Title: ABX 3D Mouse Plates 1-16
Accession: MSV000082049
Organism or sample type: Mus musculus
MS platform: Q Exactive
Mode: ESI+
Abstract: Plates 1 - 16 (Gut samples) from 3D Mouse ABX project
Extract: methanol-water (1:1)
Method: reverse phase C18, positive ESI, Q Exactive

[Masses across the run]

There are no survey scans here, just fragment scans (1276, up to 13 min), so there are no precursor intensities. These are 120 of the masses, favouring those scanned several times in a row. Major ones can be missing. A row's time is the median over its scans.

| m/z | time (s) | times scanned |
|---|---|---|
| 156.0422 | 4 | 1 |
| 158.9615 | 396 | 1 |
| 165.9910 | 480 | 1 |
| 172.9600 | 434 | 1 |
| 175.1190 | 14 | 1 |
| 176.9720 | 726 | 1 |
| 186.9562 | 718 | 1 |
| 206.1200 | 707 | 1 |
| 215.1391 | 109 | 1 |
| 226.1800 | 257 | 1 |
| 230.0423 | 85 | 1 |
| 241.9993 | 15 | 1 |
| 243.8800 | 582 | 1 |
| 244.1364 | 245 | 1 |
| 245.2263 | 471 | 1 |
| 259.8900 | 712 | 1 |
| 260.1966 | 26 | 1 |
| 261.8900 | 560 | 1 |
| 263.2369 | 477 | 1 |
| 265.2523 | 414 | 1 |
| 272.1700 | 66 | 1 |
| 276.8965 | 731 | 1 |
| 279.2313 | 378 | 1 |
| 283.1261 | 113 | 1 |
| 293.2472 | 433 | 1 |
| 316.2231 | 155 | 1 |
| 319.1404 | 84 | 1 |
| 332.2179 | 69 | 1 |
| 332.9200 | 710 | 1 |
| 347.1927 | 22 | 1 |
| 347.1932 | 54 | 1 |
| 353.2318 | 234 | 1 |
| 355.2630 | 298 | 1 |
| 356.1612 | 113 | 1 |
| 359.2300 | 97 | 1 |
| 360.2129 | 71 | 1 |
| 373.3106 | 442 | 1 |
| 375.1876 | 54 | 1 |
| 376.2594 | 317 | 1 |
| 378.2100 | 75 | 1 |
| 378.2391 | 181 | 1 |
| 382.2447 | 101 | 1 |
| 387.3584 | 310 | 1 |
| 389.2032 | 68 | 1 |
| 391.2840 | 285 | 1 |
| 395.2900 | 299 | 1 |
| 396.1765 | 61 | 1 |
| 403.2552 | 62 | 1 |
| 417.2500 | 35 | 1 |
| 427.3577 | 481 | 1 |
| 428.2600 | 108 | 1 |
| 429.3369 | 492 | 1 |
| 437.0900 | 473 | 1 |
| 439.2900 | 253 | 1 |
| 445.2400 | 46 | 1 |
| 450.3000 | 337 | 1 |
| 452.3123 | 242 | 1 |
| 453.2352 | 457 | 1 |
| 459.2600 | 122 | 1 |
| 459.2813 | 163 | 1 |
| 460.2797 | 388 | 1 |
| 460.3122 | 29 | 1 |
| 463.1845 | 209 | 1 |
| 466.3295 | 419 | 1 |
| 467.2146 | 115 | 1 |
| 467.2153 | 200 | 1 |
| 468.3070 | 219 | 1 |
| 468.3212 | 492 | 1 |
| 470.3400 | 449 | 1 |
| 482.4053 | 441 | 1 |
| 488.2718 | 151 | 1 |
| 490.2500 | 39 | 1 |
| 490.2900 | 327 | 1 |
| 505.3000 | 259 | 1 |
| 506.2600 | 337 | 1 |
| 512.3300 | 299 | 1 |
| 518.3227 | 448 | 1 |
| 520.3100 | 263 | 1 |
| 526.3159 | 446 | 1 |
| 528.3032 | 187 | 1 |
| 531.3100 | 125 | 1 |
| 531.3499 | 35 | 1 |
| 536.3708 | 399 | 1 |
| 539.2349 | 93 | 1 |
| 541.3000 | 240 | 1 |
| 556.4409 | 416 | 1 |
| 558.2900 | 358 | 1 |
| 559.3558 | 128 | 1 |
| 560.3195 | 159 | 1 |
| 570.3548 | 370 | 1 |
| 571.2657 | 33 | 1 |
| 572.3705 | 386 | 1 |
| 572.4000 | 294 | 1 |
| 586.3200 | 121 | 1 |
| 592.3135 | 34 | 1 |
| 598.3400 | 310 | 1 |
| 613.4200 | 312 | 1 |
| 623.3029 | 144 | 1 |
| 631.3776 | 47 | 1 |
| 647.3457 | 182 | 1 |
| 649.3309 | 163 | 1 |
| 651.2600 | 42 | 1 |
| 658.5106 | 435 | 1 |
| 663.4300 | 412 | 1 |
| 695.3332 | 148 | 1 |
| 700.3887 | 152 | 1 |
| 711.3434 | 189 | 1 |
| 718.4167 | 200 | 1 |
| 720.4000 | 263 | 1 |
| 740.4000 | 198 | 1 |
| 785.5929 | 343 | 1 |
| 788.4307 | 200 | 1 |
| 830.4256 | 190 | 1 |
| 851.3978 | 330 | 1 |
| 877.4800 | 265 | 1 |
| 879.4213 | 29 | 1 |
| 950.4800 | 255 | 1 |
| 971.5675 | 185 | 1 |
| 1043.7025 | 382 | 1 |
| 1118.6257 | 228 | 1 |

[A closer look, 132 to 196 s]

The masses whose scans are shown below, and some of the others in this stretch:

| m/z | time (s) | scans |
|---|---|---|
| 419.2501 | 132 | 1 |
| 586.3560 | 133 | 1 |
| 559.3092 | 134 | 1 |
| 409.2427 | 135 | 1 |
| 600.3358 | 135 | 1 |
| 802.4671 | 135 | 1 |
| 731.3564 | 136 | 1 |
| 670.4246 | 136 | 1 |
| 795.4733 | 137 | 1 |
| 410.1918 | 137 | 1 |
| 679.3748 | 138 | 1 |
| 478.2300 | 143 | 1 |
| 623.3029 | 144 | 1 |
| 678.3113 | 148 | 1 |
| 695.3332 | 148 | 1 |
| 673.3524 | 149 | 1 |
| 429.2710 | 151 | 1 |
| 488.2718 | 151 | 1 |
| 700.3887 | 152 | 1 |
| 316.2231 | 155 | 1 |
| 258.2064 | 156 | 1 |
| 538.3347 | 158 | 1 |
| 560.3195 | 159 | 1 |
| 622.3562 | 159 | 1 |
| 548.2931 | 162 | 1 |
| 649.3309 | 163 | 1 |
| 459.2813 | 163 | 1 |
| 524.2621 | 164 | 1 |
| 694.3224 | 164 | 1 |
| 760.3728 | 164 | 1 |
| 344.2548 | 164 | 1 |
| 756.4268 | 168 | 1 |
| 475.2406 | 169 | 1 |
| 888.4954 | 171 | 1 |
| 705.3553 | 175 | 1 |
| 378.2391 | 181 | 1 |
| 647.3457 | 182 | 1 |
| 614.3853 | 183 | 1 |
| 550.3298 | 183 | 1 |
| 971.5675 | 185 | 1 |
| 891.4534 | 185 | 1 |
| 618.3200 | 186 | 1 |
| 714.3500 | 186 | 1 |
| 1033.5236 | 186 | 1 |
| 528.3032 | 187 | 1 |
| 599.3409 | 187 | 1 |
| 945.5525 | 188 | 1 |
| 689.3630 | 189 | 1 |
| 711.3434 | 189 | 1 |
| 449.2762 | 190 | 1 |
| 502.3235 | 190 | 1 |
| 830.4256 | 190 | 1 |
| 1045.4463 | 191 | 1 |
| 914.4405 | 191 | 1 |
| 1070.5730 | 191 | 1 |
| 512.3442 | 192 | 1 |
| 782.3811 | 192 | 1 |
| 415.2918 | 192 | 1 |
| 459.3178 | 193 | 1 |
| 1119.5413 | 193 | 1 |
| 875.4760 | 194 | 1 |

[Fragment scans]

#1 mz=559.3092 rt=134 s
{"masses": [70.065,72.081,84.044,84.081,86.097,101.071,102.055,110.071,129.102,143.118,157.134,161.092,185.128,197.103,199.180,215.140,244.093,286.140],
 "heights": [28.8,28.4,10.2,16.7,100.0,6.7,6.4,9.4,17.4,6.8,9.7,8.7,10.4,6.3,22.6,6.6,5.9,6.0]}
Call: Likely formula C24H42N6O9 ([M+H]+, ion C24H43N6O9+). This scan alone may not settle the call.
Assigned peaks:
  70.065: C4H8N+
  72.081: C4H10N+
  84.044: C4H6NO+
  84.081: C5H10N+
  86.097: C5H12N+
  101.071: C4H9N2O+
  102.055: C4H8NO2+
  110.071: C5H8N3+
  129.102: C6H13N2O+
  143.118: C7H15N2O+
  157.134: C8H17N2O+
  161.092: C6H13N2O3+
  185.128: C9H17N2O2+
  197.103: C8H13N4O2+
  199.180: C11H23N2O+
  215.140: C10H19N2O3+
  244.093: C9H14N3O5+
  286.140: C12H20N3O5+

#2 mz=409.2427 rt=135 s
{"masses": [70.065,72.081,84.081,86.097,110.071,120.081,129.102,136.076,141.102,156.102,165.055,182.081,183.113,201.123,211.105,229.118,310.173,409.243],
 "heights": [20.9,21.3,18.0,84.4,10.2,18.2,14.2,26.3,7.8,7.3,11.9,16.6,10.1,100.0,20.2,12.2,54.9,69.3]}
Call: Low-mass fragments fit 156.102 C8H14NO2+, 136.076 C8H10NO+, 129.102 C6H13N2O+, 120.081 C8H10N+, 110.071 C5H8N3+, 86.097 C5H12N+, 84.081 C5H10N+, 72.081 C4H10N+, 70.065 C4H8N+. Possible markers: 136.076 (tyrosine immonium), 120.081 (phenylalanine immonium), 86.097 (leucine or isoleucine immonium).

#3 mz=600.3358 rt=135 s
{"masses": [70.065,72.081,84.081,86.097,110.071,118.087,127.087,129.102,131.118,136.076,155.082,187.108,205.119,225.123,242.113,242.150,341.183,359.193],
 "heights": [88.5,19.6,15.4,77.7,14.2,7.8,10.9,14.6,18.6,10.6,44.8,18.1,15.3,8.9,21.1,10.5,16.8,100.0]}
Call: Likely formula C26H45N7O9 ([M+H]+, ion C26H46N7O9+).
Assigned peaks:
  70.065: C4H8N+
  72.081: C4H10N+
  84.081: C5H10N+
  86.097: C5H12N+
  110.071: C5H8N3+
  118.087: C5H12NO2+
  127.087: C6H11N2O+
  129.102: C6H13N2O+
  131.118: C6H15N2O+
  136.076: C8H10NO+
  155.082: C7H11N2O2+
  187.108: C8H15N2O3+
  205.119: C8H17N2O4+
  225.123: C11H17N2O3+
  242.113: C10H16N3O4+
  242.150: C11H20N3O3+
  359.193: C15H27N4O6+

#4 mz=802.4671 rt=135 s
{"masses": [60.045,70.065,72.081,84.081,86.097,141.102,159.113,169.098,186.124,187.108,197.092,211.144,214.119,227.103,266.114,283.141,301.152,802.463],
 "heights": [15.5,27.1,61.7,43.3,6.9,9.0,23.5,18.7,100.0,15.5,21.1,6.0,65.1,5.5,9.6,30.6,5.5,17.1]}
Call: Low-mass fragments fit 169.098 C8H13N2O2+, 159.113 C7H15N2O2+, 141.102 C7H13N2O+, 86.097 C5H12N+, 84.081 C5H10N+, 72.081 C4H10N+, 70.065 C4H8N+, 60.045 C2H6NO+. Possible markers: 84.081 (lysine or pipecolate immonium), 70.065 (proline immonium).

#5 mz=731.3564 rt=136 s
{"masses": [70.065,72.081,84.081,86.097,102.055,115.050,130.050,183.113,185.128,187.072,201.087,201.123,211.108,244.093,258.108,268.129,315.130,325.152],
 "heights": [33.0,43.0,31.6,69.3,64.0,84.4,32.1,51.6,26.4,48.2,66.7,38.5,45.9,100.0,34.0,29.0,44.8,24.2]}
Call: Likely formula C30H50N8O13 ([M+H]+, ion C30H51N8O13+).
Assigned peaks:
  70.065: C4H8N+
  72.081: C4H10N+
  84.081: C5H10N+
  86.097: C5H12N+
  102.055: C4H8NO2+
  115.050: C4H7N2O2+
  130.050: C5H8NO3+
  183.113: C9H15N2O2+
  185.128: C9H17N2O2+
  201.087: C8H13N2O4+
  201.123: C9H17N2O3+
  211.108: C10H15N2O3+
  244.093: C9H14N3O5+
  258.108: C10H16N3O5+
  268.129: C12H18N3O4+

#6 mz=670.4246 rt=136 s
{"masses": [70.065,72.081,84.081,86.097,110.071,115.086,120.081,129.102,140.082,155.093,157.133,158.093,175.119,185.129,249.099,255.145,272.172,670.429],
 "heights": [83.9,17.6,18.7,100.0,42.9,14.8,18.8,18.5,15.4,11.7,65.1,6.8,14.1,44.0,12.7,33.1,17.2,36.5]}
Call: Likely formula C30H55N9O8 ([M+H]+, ion C30H56N9O8+).
Assigned peaks:
  70.065: C4H8N+
  72.081: C4H10N+
  84.081: C5H10N+
  86.097: C5H12N+
  110.071: C5H8N3+
  115.086: C5H11N2O+
  120.081: C8H10N+
  129.102: C6H13N2O+
  140.082: C6H10N3O+
  155.093: C6H11N4O+
  157.133: C8H17N2O+
  158.093: C6H12N3O2+
  175.119: C6H15N4O2+
  185.129: C9H17N2O2+
  249.099: C11H13N4O3+
  272.172: C11H22N5O3+
  670.429: C30H56N9O8+ (precursor)

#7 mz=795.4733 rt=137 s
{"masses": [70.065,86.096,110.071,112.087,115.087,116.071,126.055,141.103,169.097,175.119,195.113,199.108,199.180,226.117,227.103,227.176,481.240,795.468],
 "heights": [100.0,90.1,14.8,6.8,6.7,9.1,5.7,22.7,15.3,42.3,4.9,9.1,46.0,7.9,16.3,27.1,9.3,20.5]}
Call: Ion formula probably C36H63N10O10+. This ion alone may not settle the call.
Assigned peaks:
  70.065: C4H8N+
  86.096: C5H12N+
  110.071: C5H8N3+
  112.087: C5H10N3+
  115.087: C5H11N2O+
  116.071: C5H10NO2+
  126.055: C6H8NO2+
  141.103: C7H13N2O+
  169.097: C8H13N2O2+
  175.119: C6H15N4O2+
  195.113: C10H15N2O2+
  199.108: C9H15N2O3+
  199.180: C11H23N2O+
  227.176: C12H23N2O2+
  481.240: C21H33N6O7+
  795.468: C36H63N10O10+ (precursor)

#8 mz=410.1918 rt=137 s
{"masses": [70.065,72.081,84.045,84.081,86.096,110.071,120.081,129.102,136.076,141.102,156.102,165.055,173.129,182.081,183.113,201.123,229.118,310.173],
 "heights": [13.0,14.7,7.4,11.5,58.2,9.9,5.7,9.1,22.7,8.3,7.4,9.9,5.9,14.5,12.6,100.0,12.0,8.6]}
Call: Tentatively Asp-Ile-Tyr, CCC(C)C(NC(=O)C(N)CC(=O)O)C(=O)NC(Cc1ccc(O)cc1)C(=O)O or a related isomer (C19H27N3O7, [M+H]+).
Assigned peaks:
  70.065: C4H8N+
  72.081: C4H10N+
  84.045: C4H6NO+
  84.081: C5H10N+
  86.096: C5H12N+
  110.071: C5H8N3+
  120.081: C8H10N+
  129.102: C6H13N2O+
  136.076: C8H10NO+
  141.102: C7H13N2O+
  156.102: C8H14NO2+
  165.055: C9H9O3+
  173.129: C8H17N2O2+
  182.081: C9H12NO3+
  183.113: C9H15N2O2+
  201.123: C9H17N2O3+
  229.118: C10H17N2O4+
Candidates for C19H27N3O7 [M+H]+, with the chance of each:
  Asp-Ile-Tyr, CCC(C)C(NC(=O)C(N)CC(=O)O)C(=O)NC(Cc1ccc(O)cc1)C(=O)O, p=0.32
  Asp-Leu-Tyr, CC(C)CC(NC(=O)C(N)CC(=O)O)C(=O)NC(Cc1ccc(O)cc1)C(=O)O, p=0.08
  none of these, p=0.60

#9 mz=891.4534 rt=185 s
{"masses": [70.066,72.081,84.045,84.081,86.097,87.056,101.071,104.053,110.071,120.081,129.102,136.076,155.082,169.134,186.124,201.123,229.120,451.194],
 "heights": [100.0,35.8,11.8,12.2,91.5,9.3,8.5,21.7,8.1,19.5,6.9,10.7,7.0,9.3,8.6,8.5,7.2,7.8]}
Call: Low-mass fragments fit 169.134 C9H17N2O+, 155.082 C7H11N2O2+, 136.076 C8H10NO+, 129.102 C6H13N2O+, 120.081 C8H10N+, 110.071 C5H8N3+, 101.071 C4H9N2O+, 87.056 C3H7N2O+, 86.097 C5H12N+, 84.081 C5H10N+, 84.045 C4H6NO+, 72.081 C4H10N+, 70.066 C4H8N+. Possible markers: 120.081 (phenylalanine immonium), 86.097 (leucine or isoleucine immonium), 70.066 (proline immonium).

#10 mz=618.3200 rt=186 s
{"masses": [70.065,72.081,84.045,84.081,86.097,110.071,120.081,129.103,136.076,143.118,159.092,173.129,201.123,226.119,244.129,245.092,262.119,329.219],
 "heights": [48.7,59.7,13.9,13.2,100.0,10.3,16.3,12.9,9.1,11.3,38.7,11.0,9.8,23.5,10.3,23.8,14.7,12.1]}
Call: Low-mass fragments fit 173.129 C8H17N2O2+, 159.092 C10H11N2+, 143.118 C7H15N2O+, 136.076 C8H10NO+, 129.103 C6H13N2O+, 120.081 C8H10N+, 110.071 C5H8N3+, 86.097 C5H12N+, 84.081 C5H10N+, 84.045 C4H6NO+, 72.081 C4H10N+, 70.065 C4H8N+. Possible markers: 159.092 (tryptophan immonium), 120.081 (phenylalanine immonium), 86.097 (leucine or isoleucine immonium).

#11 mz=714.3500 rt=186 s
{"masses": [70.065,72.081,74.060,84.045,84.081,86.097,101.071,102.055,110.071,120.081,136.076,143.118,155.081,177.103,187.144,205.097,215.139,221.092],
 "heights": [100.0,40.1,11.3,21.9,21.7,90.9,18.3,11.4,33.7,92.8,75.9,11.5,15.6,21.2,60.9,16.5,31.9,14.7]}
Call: Low-mass fragments fit 143.118 C7H15N2O+, 136.076 C8H10NO+, 120.081 C8H10N+, 110.071 C5H8N3+, 102.055 C4H8NO2+, 101.071 C4H9N2O+, 86.097 C5H12N+, 84.081 C5H10N+, 84.045 C4H6NO+, 74.060 C3H8NO+, 72.081 C4H10N+, 70.065 C4H8N+. Possible markers: 136.076 (tyrosine immonium), 120.081 (phenylalanine immonium), 110.071 (histidine immonium).

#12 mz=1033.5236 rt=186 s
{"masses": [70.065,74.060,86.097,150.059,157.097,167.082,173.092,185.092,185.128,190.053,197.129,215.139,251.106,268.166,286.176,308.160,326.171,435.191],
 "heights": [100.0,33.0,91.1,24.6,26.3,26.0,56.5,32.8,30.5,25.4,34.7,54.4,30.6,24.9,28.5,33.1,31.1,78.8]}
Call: Low-mass fragments fit 173.092 C7H13N2O3+, 167.082 C8H11N2O2+, 157.097 C7H13N2O2+, 86.097 C5H12N+, 74.060 C3H8NO+, 70.065 C4H8N+. Possible markers: 86.097 (leucine or isoleucine immonium), 70.065 (proline immonium).

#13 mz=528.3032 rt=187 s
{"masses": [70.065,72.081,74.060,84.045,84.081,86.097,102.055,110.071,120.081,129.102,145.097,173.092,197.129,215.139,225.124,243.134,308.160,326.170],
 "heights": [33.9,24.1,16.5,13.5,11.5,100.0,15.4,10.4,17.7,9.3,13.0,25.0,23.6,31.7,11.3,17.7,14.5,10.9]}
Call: Likely formula C24H41N5O8 ([M+H]+, ion C24H42N5O8+). This scan alone may not settle the call.
Assigned peaks:
  70.065: C4H8N+
  72.081: C4H10N+
  74.060: C3H8NO+
  84.045: C4H6NO+
  84.081: C5H10N+
  86.097: C5H12N+
  102.055: C4H8NO2+
  110.071: C5H8N3+
  120.081: C8H10N+
  129.102: C6H13N2O+
  145.097: C6H13N2O2+
  173.092: C7H13N2O3+
  197.129: C10H17N2O2+
  215.139: C10H19N2O3+
  225.124: C11H17N2O3+
  243.134: C11H19N2O4+
  308.160: C15H22N3O4+
  326.170: C15H24N3O5+

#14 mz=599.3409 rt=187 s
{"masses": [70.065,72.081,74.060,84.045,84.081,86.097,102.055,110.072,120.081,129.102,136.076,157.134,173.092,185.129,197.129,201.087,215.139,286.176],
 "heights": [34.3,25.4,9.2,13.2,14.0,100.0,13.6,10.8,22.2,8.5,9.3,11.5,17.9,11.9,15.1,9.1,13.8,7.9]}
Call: Ion formula probably C27H47N6O9+.
Assigned peaks:
  70.065: C4H8N+
  72.081: C4H10N+
  74.060: C3H8NO+
  84.045: C4H6NO+
  84.081: C5H10N+
  86.097: C5H12N+
  102.055: C4H8NO2+
  110.072: C5H8N3+
  120.081: C8H10N+
  129.102: C6H13N2O+
  136.076: C8H10NO+
  157.134: C8H17N2O+
  173.092: C7H13N2O3+
  185.129: C9H17N2O2+
  197.129: C10H17N2O2+
  201.087: C8H13N2O4+
  215.139: C10H19N2O3+
  286.176: C13H24N3O4+

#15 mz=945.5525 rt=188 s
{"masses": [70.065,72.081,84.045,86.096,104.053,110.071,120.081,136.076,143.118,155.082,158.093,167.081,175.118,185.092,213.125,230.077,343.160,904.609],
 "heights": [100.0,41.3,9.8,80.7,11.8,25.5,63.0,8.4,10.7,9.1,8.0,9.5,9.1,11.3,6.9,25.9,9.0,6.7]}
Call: Likely formula C44H72N12O11 ([M+H]+, ion C44H73N12O11+). This scan alone may not settle the call.
Assigned peaks:
  70.065: C4H8N+
  72.081: C4H10N+
  84.045: C4H6NO+
  86.096: C5H12N+
  110.071: C5H8N3+
  120.081: C8H10N+
  136.076: C8H10NO+
  143.118: C7H15N2O+
  155.082: C7H11N2O2+
  158.093: C6H12N3O2+
  167.081: C8H11N2O2+
  175.118: C6H15N4O2+
  185.092: C8H13N2O3+
  230.077: C8H12N3O5+

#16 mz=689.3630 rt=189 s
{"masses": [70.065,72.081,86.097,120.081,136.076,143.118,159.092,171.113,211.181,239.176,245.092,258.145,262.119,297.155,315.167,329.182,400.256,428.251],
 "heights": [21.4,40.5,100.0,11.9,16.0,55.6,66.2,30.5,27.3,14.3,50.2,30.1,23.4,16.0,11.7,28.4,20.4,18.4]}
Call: Ion formula probably C32H49N8O9+.
Assigned peaks:
  70.065: C4H8N+
  72.081: C4H10N+
  86.097: C5H12N+
  120.081: C8H10N+
  136.076: C8H10NO+
  143.118: C7H15N2O+
  159.092: C10H11N2+
  171.113: C8H15N2O2+
  211.181: C12H23N2O+
  239.176: C13H23N2O2+
  245.092: C13H13N2O3+
  258.145: C11H20N3O4+
  262.119: C13H16N3O3+
  428.251: C19H34N5O6+

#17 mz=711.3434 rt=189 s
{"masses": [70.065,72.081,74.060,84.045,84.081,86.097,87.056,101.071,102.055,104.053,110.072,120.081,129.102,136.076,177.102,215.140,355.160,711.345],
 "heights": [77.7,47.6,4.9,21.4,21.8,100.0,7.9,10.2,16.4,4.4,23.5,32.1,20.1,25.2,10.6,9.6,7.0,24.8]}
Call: Low-mass fragments fit 136.076 C8H10NO+, 129.102 C6H13N2O+, 120.081 C8H10N+, 110.072 C5H8N3+, 102.055 C4H8NO2+, 101.071 C4H9N2O+, 87.056 C3H7N2O+, 86.097 C5H12N+, 84.081 C5H10N+, 84.045 C4H6NO+, 72.081 C4H10N+, 70.065 C4H8N+. Possible markers: 136.076 (tyrosine immonium), 120.081 (phenylalanine immonium), 110.072 (histidine immonium).

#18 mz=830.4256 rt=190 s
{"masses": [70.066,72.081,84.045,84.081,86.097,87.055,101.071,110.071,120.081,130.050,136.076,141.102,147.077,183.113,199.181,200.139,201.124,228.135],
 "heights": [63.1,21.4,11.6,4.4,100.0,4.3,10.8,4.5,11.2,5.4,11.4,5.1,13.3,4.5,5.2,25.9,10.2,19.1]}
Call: Ion formula probably C35H60N9O14+.
Assigned peaks:
  70.066: C4H8N+
  72.081: C4H10N+
  84.045: C4H6NO+
  84.081: C5H10N+
  86.097: C5H12N+
  87.055: C3H7N2O+
  101.071: C4H9N2O+
  110.071: C5H8N3+
  120.081: C8H10N+
  130.050: C5H8NO3+
  136.076: C8H10NO+
  141.102: C7H13N2O+
  147.077: C5H11N2O3+
  183.113: C9H15N2O2+
  199.181: C11H23N2O+
  200.139: C9H18N3O2+
  201.124: C9H17N2O3+
  228.135: C10H18N3O3+

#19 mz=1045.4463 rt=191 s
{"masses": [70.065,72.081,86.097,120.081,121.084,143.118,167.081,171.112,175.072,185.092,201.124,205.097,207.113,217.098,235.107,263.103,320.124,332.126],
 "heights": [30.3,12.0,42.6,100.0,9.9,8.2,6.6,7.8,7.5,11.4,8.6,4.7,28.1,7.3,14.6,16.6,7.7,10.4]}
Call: Low-mass fragments fit 143.118 C7H15N2O+, 120.081 C8H10N+, 86.097 C5H12N+, 72.081 C4H10N+, 70.065 C4H8N+. Possible markers: 120.081 (phenylalanine immonium), 86.097 (leucine or isoleucine immonium), 70.065 (proline immonium).

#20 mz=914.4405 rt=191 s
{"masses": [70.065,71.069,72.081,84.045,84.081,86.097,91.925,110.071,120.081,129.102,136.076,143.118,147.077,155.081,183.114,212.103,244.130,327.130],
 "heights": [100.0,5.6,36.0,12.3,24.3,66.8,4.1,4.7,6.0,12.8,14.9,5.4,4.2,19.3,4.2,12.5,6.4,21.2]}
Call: Tentatively CC(C)C(N)C(=O)NC(C(=O)NC(Cc1ccc(O)cc1)C(=O)N1CCCC1C(=O)NC(Cc1c[nH]c2ccccc12)C(=O)NC(C(=O)NC(CCC(N)=O)C(=O)O)C(C)O)C(C)C or a related isomer (C44H61N9O11, [M+Na]+). This ion alone may not settle the call.
Assigned peaks:
  70.065: C4H8N+
  72.081: C4H10N+
  84.045: C4H6NO+
  84.081: C5H10N+
  86.097: C5H12N+
  110.071: C5H8N3+
  120.081: C8H10N+
  129.102: C6H13N2O+
  136.076: C8H10NO+
  143.118: C7H15N2O+
  147.077: C5H11N2O3+
  155.081: C7H11N2O2+
  212.103: C9H14N3O3+

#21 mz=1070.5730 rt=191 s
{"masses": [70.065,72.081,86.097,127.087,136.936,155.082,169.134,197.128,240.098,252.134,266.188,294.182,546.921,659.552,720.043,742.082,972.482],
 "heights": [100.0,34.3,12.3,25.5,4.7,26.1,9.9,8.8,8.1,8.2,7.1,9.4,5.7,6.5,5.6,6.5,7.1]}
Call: Low-mass fragments fit 169.134 C9H17N2O+, 155.082 C7H11N2O2+, 127.087 C6H11N2O+, 86.097 C5H12N+, 72.081 C4H10N+, 70.065 C4H8N+. Possible markers: 70.065 (proline immonium).

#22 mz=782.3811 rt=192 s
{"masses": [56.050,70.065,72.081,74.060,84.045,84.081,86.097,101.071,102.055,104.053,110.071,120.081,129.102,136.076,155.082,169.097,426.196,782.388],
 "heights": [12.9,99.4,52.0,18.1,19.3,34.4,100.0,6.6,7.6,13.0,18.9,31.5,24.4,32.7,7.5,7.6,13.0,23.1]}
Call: Ion formula probably C35H53N9NaO10+. This ion alone may not settle the call.
Assigned peaks:
  56.050: C3H6N+
  70.065: C4H8N+
  72.081: C4H10N+
  74.060: C3H8NO+
  84.045: C4H6NO+
  84.081: C5H10N+
  86.097: C5H12N+
  101.071: C4H9N2O+
  102.055: C4H8NO2+
  110.071: C5H8N3+
  120.081: C8H10N+
  129.102: C6H13N2O+
  136.076: C8H10NO+
  155.082: C7H11N2O2+
  169.097: C8H13N2O2+
  782.388: C35H53N9NaO10+ (precursor)

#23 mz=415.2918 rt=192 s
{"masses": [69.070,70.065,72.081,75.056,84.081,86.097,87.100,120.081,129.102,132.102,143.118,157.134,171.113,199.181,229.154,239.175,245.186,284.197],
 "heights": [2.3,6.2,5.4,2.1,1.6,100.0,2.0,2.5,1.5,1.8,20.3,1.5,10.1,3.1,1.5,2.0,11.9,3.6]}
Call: Tentatively CC(C)CC(NC(=O)C(CC(C)C)NC(=O)C(NC(=O)C(C)N)C(C)C)C(=O)O or a related isomer (C20H38N4O5, [M+H]+).
Assigned peaks:
  70.065: C4H8N+
  72.081: C4H10N+
  86.097: C5H12N+
  143.118: C7H15N2O+
  171.113: C8H15N2O2+
  245.186: C12H25N2O3+

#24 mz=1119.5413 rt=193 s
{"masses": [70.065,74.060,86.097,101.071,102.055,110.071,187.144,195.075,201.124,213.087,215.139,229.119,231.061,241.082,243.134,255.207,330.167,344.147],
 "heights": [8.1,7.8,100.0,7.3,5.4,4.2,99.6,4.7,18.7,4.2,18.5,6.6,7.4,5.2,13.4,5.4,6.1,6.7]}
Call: Low-mass fragments fit 102.055 C4H8NO2+, 101.071 C4H9N2O+, 86.097 C5H12N+, 74.060 C3H8NO+, 70.065 C4H8N+. Possible markers: 86.097 (leucine or isoleucine immonium).

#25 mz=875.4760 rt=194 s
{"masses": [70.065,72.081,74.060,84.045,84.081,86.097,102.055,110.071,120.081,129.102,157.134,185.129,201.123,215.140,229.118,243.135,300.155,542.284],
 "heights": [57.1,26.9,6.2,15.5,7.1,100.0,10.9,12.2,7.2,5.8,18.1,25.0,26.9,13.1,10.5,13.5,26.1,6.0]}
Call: Low-mass fragments fit 157.134 C8H17N2O+, 129.102 C6H13N2O+, 120.081 C8H10N+, 110.071 C5H8N3+, 102.055 C4H8NO2+, 86.097 C5H12N+, 84.081 C5H10N+, 84.045 C4H6NO+, 74.060 C3H8NO+, 72.081 C4H10N+, 70.065 C4H8N+. Possible markers: 86.097 (leucine or isoleucine immonium), 84.045 (glutamate or glutamine fragment), 70.065 (proline immonium).

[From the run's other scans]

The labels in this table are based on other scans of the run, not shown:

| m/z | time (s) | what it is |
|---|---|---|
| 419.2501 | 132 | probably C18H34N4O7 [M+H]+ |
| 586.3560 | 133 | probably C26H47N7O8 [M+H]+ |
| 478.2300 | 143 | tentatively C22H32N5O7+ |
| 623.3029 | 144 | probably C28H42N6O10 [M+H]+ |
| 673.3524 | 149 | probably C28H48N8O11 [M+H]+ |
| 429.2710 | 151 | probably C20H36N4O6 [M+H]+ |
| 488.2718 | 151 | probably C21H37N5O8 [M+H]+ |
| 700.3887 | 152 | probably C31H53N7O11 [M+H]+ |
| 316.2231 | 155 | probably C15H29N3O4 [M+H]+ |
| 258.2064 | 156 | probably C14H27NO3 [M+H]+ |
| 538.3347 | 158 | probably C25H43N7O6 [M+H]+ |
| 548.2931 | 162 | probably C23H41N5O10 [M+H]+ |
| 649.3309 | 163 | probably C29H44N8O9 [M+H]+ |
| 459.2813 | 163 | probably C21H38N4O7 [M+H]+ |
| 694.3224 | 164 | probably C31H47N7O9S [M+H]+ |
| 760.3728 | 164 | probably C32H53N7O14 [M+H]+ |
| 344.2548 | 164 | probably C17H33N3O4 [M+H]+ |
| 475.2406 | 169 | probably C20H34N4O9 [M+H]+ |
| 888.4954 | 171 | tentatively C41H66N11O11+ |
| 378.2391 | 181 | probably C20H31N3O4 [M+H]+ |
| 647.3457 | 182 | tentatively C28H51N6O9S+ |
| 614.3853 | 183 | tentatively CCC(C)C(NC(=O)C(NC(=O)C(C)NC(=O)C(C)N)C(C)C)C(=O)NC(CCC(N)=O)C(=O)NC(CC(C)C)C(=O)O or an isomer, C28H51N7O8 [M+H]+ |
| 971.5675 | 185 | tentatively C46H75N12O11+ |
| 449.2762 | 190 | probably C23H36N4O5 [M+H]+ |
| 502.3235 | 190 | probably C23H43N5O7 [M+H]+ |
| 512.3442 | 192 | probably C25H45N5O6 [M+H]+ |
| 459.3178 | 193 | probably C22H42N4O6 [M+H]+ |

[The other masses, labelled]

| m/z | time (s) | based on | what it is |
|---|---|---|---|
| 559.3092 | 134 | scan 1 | probably C24H42N6O9 [M+H]+ |
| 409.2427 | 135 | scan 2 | unknown |
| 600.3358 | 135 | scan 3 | probably C26H45N7O9 [M+H]+ |
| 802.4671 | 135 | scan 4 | unknown |
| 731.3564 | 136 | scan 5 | probably C30H50N8O13 [M+H]+ |
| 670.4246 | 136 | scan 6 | probably C30H55N9O8 [M+H]+ |
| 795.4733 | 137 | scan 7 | tentatively C36H63N10O10+ |
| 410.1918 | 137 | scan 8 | tentatively Asp-Ile-Tyr or an isomer, C19H27N3O7 [M+H]+ |
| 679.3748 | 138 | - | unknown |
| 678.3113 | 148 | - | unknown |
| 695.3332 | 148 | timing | probably [M+Na]+ of the molecule that gives 673.3524 (C28H48N8O11) |
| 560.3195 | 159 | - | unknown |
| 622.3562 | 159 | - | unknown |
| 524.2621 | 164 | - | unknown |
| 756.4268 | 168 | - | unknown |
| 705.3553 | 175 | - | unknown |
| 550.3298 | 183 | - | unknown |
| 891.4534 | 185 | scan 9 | unknown |
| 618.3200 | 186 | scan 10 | unknown |
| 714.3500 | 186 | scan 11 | unknown |
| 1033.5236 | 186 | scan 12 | unknown |
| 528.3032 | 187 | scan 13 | probably C24H41N5O8 [M+H]+ |
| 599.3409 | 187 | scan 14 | tentatively C27H47N6O9+ |
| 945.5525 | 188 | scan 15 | probably C44H72N12O11 [M+H]+ |
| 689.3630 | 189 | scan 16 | tentatively C32H49N8O9+ |
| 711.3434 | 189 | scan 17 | unknown |
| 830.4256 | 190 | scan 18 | tentatively C35H60N9O14+ |
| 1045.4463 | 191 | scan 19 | unknown |
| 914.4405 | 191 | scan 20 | tentatively CC(C)C(N)C(=O)NC(C(=O)NC(Cc1ccc(O)cc1)C(=O)N1CCCC1C(=O)NC(Cc1c[nH]c2ccccc12)C(=O)NC(C(=O)NC(CCC(N)=O)C(=O)O)C(C)O)C(C)C or an isomer, C44H61N9O11 [M+Na]+ |
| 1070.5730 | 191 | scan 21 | unknown |
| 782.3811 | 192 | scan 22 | tentatively C35H53N9NaO10+ |
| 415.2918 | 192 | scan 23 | tentatively CC(C)CC(NC(=O)C(CC(C)C)NC(=O)C(NC(=O)C(C)N)C(C)C)C(=O)O or an isomer, C20H38N4O5 [M+H]+ |
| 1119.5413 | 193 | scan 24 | unknown |
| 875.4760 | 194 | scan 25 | unknown |

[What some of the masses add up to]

- At 149 s, 2 masses probably come from one molecule, C28H48N8O11: 673.3524 [M+H]+ and 695.3332 [M+Na]+.